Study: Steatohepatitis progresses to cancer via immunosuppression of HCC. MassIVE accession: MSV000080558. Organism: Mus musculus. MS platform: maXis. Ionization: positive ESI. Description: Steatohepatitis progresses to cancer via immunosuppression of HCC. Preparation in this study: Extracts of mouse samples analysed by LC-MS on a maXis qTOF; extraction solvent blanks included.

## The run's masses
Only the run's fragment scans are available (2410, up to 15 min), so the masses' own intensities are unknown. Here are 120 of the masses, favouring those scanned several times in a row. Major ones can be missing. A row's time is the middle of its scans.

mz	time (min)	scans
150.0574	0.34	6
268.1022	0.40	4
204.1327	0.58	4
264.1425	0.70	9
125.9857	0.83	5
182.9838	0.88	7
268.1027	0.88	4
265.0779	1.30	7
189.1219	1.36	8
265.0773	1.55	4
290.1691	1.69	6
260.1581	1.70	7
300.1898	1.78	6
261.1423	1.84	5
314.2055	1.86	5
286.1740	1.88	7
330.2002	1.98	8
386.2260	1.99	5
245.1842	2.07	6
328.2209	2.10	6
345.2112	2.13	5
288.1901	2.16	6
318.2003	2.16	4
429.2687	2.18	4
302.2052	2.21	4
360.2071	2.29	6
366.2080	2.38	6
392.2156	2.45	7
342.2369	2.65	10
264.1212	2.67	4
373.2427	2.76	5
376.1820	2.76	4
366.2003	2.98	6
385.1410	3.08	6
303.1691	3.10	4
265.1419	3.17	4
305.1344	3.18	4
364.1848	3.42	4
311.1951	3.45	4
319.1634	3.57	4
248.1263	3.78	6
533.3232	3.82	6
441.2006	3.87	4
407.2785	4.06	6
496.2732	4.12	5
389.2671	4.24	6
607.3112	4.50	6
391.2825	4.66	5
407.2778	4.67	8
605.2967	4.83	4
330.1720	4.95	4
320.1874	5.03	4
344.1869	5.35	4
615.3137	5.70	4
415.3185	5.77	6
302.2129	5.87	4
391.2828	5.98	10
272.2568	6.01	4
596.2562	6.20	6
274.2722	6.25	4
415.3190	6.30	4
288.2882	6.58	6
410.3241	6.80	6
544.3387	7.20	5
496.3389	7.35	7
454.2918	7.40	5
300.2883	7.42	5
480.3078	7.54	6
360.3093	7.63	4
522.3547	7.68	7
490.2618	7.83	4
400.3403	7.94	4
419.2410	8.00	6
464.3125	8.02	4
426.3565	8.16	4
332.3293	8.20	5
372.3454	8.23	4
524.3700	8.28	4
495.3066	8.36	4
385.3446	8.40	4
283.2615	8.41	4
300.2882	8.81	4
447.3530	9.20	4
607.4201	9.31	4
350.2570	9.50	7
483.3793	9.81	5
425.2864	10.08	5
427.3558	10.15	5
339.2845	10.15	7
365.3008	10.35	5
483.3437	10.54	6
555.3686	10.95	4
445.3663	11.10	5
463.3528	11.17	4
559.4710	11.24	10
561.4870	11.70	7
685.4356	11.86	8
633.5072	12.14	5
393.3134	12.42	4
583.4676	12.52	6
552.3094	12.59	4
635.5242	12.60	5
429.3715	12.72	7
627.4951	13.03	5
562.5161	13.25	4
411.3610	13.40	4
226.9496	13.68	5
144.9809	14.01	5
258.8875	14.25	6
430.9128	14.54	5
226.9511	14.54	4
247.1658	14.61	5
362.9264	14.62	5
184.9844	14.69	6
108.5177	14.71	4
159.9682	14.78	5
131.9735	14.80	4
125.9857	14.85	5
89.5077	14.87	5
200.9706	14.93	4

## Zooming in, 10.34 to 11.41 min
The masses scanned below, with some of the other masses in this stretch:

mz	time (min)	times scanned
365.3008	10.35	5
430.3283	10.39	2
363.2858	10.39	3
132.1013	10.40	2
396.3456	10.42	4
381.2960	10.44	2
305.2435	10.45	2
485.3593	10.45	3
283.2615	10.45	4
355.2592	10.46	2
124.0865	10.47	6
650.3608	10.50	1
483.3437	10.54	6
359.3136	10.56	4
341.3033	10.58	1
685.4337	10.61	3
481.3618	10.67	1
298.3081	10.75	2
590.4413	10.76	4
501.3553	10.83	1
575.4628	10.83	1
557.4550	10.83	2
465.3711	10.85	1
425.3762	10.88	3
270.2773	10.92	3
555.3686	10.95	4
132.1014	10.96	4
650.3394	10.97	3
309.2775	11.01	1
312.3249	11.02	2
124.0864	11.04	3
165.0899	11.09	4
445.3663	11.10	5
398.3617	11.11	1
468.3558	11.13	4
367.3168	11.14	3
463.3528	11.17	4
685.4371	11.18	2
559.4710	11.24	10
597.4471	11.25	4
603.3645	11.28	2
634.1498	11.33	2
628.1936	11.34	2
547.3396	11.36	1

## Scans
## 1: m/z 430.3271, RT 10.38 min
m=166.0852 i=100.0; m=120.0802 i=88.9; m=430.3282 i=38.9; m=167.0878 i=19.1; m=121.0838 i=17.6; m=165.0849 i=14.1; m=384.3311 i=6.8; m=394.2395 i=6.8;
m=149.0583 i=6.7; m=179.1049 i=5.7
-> Tentative composition C27H44NO3+. This scan alone may not settle the call.
Peaks:
  430.3282 = C27H44NO3+ precursor
  179.1049 = C11H15O2+
  166.0852 = C9H12NO2+
  149.0583 = C9H9O2+
  120.0802 = C8H10N+

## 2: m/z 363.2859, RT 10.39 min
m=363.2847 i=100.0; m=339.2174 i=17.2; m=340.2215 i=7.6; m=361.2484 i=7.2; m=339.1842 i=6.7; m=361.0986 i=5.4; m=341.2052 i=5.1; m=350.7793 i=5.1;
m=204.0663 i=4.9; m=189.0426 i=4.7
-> Tentative composition C21H40NaO3+. This ion alone may not settle the call.

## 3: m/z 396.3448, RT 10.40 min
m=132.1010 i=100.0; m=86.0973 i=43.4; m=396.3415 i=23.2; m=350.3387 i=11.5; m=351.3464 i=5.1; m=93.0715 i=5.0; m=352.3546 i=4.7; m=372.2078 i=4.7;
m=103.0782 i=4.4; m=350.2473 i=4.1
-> Tentatively the lipid FA 18:1 amide of leucine (C24H45NO3, [M+H]+). This scan alone may not settle the call.
Peaks:
  396.3415 = C24H46NO3+ precursor
  352.3546 = C23H46NO+ loss of CO2
  350.3387 = C23H44NO+ loss of CH2O2
  132.1010 = C6H14NO2+
  86.0973 = C5H12N+

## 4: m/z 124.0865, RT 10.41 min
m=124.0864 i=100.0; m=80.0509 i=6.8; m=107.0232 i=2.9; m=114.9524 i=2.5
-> The ion is C6H10N3+. This scan alone may not settle the call.

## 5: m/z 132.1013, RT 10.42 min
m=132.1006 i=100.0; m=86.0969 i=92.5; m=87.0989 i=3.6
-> Tentatively Leucine, CC(C)CC(N)C(=O)O or a related isomer (C6H13NO2, [M+H]+). This scan alone may not settle the call.
Peaks:
  132.1006 = C6H14NO2+ precursor
  86.0969 = C5H12N+ loss of CH2O2

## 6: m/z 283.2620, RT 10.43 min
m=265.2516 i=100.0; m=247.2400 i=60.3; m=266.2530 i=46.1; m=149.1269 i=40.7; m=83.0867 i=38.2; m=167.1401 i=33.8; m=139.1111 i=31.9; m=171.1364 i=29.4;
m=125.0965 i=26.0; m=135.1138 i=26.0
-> The ion is C18H35O2+. Much of the strong signal is not assigned to this ion.

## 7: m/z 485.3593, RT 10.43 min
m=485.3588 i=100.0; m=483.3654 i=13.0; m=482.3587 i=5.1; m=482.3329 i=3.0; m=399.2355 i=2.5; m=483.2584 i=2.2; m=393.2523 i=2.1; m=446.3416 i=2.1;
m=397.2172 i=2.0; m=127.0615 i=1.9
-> The ion is C29H50NaO4+. This ion alone may not settle the call.

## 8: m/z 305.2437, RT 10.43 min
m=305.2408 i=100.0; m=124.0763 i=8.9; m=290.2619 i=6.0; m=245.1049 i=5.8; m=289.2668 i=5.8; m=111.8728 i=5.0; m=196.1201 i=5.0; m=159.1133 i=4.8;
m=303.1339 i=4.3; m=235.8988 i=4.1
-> The ion is C18H34NaO2+. This ion alone may not settle the call.

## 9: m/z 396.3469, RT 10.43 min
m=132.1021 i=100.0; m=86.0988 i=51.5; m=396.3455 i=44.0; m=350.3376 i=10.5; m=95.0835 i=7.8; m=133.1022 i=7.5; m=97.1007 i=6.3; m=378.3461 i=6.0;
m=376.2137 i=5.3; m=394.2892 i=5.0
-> Ion C24H46NO3+, likely [M+H]+ of C24H45NO3; structure open. Likely class: Carboxylic acids and derivatives. This scan alone may not settle the call.
Peaks:
  396.3455 = C24H46NO3+ precursor
  350.3376 = C23H44NO+ loss of CH2O2
  132.1021 = C6H14NO2+
  97.1007 = C7H13+
  95.0835 = C7H11+

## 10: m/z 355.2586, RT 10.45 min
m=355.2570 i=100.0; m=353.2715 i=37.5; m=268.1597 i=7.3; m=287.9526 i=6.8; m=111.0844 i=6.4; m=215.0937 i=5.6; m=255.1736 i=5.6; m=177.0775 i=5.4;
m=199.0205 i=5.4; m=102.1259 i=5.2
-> Tentative composition C22H36NaO2+. This ion alone may not settle the call.

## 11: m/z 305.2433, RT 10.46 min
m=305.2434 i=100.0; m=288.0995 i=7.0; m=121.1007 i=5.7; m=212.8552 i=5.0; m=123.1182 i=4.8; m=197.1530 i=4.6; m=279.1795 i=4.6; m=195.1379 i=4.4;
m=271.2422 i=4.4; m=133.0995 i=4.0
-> The ion is C18H34NaO2+. This ion alone may not settle the call.

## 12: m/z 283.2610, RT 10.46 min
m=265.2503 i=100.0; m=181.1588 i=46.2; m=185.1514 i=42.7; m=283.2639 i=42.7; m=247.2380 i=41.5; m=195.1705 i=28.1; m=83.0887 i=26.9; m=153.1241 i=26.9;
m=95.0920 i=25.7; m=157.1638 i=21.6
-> Tentative composition C18H35O2+. Much of the strong signal is not assigned to this ion.

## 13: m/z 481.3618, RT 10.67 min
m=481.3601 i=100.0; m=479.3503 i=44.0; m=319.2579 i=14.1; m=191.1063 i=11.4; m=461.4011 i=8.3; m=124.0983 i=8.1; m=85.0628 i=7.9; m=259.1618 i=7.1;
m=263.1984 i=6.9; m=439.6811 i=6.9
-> No confident match or formula.

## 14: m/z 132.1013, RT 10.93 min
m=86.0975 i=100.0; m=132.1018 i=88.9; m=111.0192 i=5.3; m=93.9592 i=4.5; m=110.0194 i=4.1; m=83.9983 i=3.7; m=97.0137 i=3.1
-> Ion C6H14NO2+, likely [M+H]+ of C6H13NO2; structure open. Likely class: Carboxylic acids and derivatives. This scan alone may not settle the call.
Peaks:
  132.1018 = C6H14NO2+ precursor
  86.0975 = C5H12N+ loss of CH2O2
Candidates for C6H13NO2 [M+H]+, with the chance of each:
  Leucine, CC(C)CC(N)C(=O)O 0.47
  Isoleucine, CCC(C)C(N)C(=O)O 0.06
  something else 0.47

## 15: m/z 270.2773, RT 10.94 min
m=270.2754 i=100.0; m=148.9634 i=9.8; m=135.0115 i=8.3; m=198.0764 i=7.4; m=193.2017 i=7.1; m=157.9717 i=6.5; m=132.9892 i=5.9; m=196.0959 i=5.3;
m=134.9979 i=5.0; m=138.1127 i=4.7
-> Tentative composition C17H36NO+. This scan alone may not settle the call.

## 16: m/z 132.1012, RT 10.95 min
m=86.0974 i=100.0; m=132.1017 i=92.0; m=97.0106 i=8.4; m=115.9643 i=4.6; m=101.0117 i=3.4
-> Tentatively Leucine, CC(C)CC(N)C(=O)O or a related isomer (C6H13NO2, [M+H]+). Likely class: Carboxylic acids and derivatives.
Peaks:
  132.1017 = C6H14NO2+ precursor
  86.0974 = C5H12N+ loss of CH2O2

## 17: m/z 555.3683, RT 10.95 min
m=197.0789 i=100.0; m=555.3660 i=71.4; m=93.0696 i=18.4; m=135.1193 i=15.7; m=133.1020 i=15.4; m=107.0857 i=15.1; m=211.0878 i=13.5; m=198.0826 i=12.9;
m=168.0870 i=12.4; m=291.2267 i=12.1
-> The ion is C34H51O6+. This scan alone may not settle the call.
Peaks:
  555.3660 = C34H51O6+ precursor
  197.0789 = C10H13O4+
  133.1020 = C10H13+
  107.0857 = C8H11+
  93.0696 = C7H9+

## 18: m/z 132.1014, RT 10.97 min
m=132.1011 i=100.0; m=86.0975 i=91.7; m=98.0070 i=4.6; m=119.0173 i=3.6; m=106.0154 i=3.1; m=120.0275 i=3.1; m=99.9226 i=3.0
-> Ion C6H14NO2+, likely [M+H]+ of C6H13NO2; structure open. Likely class: Carboxylic acids and derivatives. This scan alone may not settle the call.
Peaks:
  132.1011 = C6H14NO2+ precursor
  86.0975 = C5H12N+ loss of CH2O2
Candidates for C6H13NO2 [M+H]+, with the chance of each:
  Leucine, CC(C)CC(N)C(=O)O 0.47
  Isoleucine, CCC(C)C(N)C(=O)O 0.06
  something else 0.47

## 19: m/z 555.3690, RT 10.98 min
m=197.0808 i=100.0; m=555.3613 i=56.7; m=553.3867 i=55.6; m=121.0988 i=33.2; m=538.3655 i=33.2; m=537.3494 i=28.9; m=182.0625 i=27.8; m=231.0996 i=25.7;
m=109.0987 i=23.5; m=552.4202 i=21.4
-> The ion is C34H51O6+. This scan alone may not settle the call.

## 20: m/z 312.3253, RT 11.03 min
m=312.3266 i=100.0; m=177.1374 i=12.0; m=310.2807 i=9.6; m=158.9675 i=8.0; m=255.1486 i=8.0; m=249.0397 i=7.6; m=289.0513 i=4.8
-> Tentative composition C20H42NO+. This scan alone may not settle the call.

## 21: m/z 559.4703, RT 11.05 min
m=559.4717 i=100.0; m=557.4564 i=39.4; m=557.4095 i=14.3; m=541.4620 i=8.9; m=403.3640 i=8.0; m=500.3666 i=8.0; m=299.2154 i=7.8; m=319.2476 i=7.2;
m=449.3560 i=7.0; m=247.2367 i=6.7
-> Tentative composition C36H63O4+. This scan alone may not settle the call.

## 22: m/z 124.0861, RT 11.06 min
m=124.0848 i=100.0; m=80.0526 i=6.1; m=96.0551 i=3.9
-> Tentative composition C6H10N3+.

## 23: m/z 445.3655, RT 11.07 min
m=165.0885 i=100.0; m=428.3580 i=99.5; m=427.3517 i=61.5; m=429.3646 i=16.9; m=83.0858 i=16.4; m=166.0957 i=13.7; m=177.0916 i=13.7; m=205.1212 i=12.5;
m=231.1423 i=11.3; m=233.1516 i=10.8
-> Ion C29H49O3+, likely [M+H]+ of C29H48O3; structure open. Likely class: Prenol lipids.
Peaks:
  427.3517 = C29H47O2+ loss of H2O
  233.1516 = C15H21O2+
  205.1212 = C13H17O2+
  177.0916 = C11H13O2+
  165.0885 = C10H13O2+
  83.0858 = C6H11+
Candidates for C29H48O3 [M+H]+, with the chance of each:
  Cc1c(C)c2c(c(C)c1O)CC(=O)C(C)(CCCC(C)CCCC(C)CCCC(C)C)O2 0.04
  Cc1c(C)c2c(c(C)c1O)CCC(C)(CCCC(C)CCCC(C)CCCC(C)C=O)O2 (in silico) 0.03
  Cc1c(C)c2c(c(C)c1O)CCC(C)(CCCC(C)CCCC(C)CCCC1(C)CO1)O2 (in silico) 0.03
  something else 0.90

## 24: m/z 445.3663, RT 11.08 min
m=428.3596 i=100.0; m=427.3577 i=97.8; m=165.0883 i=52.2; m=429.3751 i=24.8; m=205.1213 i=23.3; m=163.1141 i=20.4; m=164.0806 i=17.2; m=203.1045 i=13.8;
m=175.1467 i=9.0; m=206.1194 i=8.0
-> Tentative composition C29H49O3+.
Peaks:
  427.3577 = C29H47O2+ loss of H2O
  205.1213 = C13H17O2+
  203.1045 = C13H15O2+
  175.1467 = C13H19+
  165.0883 = C10H13O2+

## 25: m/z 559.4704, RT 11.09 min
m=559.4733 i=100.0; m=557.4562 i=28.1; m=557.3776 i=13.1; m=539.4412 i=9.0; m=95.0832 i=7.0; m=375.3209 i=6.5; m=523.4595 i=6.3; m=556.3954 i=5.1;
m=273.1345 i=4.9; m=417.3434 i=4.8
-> Tentative composition C36H63O4+. This scan alone may not settle the call.

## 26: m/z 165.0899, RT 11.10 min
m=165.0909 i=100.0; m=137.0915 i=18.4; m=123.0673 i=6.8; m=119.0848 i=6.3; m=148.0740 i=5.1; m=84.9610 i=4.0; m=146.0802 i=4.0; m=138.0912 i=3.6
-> The ion is C10H13O2+. This scan alone may not settle the call.

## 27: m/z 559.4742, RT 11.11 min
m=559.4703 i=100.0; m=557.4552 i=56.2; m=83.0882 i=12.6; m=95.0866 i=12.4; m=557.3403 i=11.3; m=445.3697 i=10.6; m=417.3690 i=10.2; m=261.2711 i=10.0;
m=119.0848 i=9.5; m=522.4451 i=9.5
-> Tentative composition C36H63O4+. This scan alone may not settle the call.

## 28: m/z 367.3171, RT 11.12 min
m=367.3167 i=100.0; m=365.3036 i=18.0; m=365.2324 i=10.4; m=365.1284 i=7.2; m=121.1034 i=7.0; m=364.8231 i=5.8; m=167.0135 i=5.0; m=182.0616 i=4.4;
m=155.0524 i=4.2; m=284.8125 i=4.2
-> Tentative composition C21H44NaO3+. This scan alone may not settle the call.

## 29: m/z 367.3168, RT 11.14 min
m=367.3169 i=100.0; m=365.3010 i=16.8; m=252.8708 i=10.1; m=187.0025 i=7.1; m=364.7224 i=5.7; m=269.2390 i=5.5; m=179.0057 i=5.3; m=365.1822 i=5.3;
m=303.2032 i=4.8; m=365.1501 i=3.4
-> Tentative composition C21H44NaO3+. This scan alone may not settle the call.

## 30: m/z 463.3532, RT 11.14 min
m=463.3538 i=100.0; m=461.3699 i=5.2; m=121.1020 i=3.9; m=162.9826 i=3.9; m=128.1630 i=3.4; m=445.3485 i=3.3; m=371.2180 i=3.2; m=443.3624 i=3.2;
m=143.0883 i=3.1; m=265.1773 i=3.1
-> Low-mass fragments fit 121.1020 C9H13+.

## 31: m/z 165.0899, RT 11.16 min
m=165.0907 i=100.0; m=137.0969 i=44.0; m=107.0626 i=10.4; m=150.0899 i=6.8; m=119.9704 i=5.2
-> Ion C10H13O2+, likely [M+H]+ of C10H12O2; structure open. This scan alone may not settle the call.
Peaks:
  165.0907 = C10H13O2+ precursor
  137.0969 = C9H13O+ loss of CO

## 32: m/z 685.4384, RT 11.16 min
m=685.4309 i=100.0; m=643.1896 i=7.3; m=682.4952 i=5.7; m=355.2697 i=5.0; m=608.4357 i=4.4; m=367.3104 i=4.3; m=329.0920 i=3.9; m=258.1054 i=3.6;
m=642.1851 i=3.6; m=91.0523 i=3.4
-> Tentative composition C42H63NaO4P+. This ion alone may not settle the call.

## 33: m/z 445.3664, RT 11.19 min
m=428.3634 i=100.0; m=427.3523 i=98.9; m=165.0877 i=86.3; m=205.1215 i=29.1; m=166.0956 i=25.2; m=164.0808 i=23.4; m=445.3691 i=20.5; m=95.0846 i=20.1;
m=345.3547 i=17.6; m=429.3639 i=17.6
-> Tentative composition C29H49O3+.
Peaks:
  445.3691 = C29H49O3+ precursor
  427.3523 = C29H47O2+ loss of H2O
  205.1215 = C13H17O2+
  95.0846 = C7H11+

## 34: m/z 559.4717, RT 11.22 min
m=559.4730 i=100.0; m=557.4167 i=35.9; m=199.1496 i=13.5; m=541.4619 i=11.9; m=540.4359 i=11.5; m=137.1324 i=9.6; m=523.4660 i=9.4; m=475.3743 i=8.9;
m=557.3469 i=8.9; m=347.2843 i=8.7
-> The ion is C36H63O4+. This scan alone may not settle the call.

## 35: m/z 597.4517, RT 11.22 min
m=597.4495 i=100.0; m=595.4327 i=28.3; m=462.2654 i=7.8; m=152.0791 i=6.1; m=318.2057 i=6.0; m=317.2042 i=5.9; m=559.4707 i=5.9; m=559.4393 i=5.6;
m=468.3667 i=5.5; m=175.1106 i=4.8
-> Tentative composition C36H62NaO5+. This ion alone may not settle the call.

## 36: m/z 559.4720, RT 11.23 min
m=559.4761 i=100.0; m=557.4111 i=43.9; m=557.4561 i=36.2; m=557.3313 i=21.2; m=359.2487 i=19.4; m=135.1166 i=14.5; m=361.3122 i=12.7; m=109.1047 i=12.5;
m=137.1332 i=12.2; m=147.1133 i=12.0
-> Low-mass fragments fit 137.1332 C10H17+, 135.1166 C10H15+.

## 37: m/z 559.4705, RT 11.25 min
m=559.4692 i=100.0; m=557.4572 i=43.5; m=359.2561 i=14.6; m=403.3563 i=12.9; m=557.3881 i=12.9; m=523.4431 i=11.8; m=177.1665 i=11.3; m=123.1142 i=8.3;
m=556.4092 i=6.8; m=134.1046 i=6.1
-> Tentative composition C36H63O4+.

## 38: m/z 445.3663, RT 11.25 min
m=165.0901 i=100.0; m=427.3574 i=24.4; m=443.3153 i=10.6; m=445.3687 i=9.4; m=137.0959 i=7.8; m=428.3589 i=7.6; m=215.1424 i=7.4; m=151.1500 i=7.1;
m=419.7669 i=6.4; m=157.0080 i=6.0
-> Tentative composition C29H49O3+. Likely class: Prenol lipids.
Peaks:
  445.3687 = C29H49O3+ precursor
  427.3574 = C29H47O2+ loss of H2O
  215.1424 = C15H19O+
  165.0901 = C10H13O2+
  137.0959 = C9H13O+

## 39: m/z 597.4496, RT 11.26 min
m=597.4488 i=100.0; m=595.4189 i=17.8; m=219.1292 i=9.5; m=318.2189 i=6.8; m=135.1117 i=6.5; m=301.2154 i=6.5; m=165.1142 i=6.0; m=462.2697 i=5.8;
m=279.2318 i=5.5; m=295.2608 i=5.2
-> Tentative composition C36H62NaO5+. This ion alone may not settle the call.

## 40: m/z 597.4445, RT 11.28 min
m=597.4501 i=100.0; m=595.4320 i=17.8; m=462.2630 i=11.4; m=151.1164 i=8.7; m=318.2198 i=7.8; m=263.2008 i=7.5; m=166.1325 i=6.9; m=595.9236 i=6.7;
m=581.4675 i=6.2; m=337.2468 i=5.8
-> Tentative composition C36H62NaO5+. This ion alone may not settle the call.

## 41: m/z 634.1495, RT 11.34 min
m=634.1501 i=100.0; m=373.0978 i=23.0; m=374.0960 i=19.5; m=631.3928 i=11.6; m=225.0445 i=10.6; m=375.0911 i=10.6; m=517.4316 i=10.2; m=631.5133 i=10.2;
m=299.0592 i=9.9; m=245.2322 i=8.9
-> No confident match or formula.

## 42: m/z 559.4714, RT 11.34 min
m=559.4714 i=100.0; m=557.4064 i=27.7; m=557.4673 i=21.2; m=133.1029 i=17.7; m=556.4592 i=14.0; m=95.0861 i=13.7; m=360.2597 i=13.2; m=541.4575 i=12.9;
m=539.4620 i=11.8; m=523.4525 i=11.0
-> Tentative composition C36H63O4+.

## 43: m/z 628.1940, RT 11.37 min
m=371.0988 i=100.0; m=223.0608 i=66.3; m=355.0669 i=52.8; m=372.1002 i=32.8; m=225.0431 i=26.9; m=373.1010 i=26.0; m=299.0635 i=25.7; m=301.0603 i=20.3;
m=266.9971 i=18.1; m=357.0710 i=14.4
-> Reads as siloxane background ion.

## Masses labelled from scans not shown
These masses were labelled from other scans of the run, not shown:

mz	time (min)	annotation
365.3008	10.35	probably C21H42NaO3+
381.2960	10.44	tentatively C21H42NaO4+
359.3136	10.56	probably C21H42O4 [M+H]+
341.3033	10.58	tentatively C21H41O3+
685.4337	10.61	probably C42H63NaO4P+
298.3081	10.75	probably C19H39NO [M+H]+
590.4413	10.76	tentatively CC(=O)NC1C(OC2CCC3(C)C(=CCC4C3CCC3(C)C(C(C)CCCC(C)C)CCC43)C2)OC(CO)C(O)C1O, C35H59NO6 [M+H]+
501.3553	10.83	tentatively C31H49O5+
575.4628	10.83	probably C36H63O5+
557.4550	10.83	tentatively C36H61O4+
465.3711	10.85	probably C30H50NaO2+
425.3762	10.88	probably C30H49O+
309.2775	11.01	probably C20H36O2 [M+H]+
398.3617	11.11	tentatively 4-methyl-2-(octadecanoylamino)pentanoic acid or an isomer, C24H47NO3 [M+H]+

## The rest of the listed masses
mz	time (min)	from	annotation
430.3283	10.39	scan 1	tentatively C27H44NO3+
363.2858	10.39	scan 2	tentatively C21H40NaO3+
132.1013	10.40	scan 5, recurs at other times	tentatively Leucine or an isomer, C6H13NO2 [M+H]+ (perhaps background, or a peak's tail)
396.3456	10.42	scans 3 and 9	tentatively FA 18:1 amide of leucine, C24H45NO3 [M+H]+
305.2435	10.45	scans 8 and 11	probably C18H34NaO2+
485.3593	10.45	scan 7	probably C29H50NaO4+
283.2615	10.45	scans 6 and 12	probably C18H35O2+ (the spectrum may be mixed)
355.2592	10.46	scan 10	tentatively C22H36NaO2+
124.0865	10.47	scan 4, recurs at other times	probably C6H10N3+ (perhaps background, or a peak's tail)
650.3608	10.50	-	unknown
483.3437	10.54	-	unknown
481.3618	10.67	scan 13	unknown
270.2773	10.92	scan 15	tentatively C17H36NO+
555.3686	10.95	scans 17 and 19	probably C34H51O6+
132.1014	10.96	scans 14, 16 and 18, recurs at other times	tentatively Leucine or an isomer, C6H13NO2 [M+H]+ (perhaps background, or a peak's tail)
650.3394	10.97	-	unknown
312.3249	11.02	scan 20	tentatively C20H42NO+
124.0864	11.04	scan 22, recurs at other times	tentatively C6H10N3+ (perhaps background, or a peak's tail)
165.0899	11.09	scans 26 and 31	probably C10H12O2 [M+H]+
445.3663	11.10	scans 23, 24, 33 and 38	probably C29H48O3 [M+H]+
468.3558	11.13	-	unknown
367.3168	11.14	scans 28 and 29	tentatively C21H44NaO3+
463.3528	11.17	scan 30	unknown
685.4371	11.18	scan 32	tentatively C42H63NaO4P+
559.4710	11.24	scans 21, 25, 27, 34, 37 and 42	tentatively C36H63O4+
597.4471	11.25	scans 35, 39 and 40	tentatively C36H62NaO5+
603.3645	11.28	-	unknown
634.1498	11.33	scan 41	unknown
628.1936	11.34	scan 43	probably a siloxane background ion
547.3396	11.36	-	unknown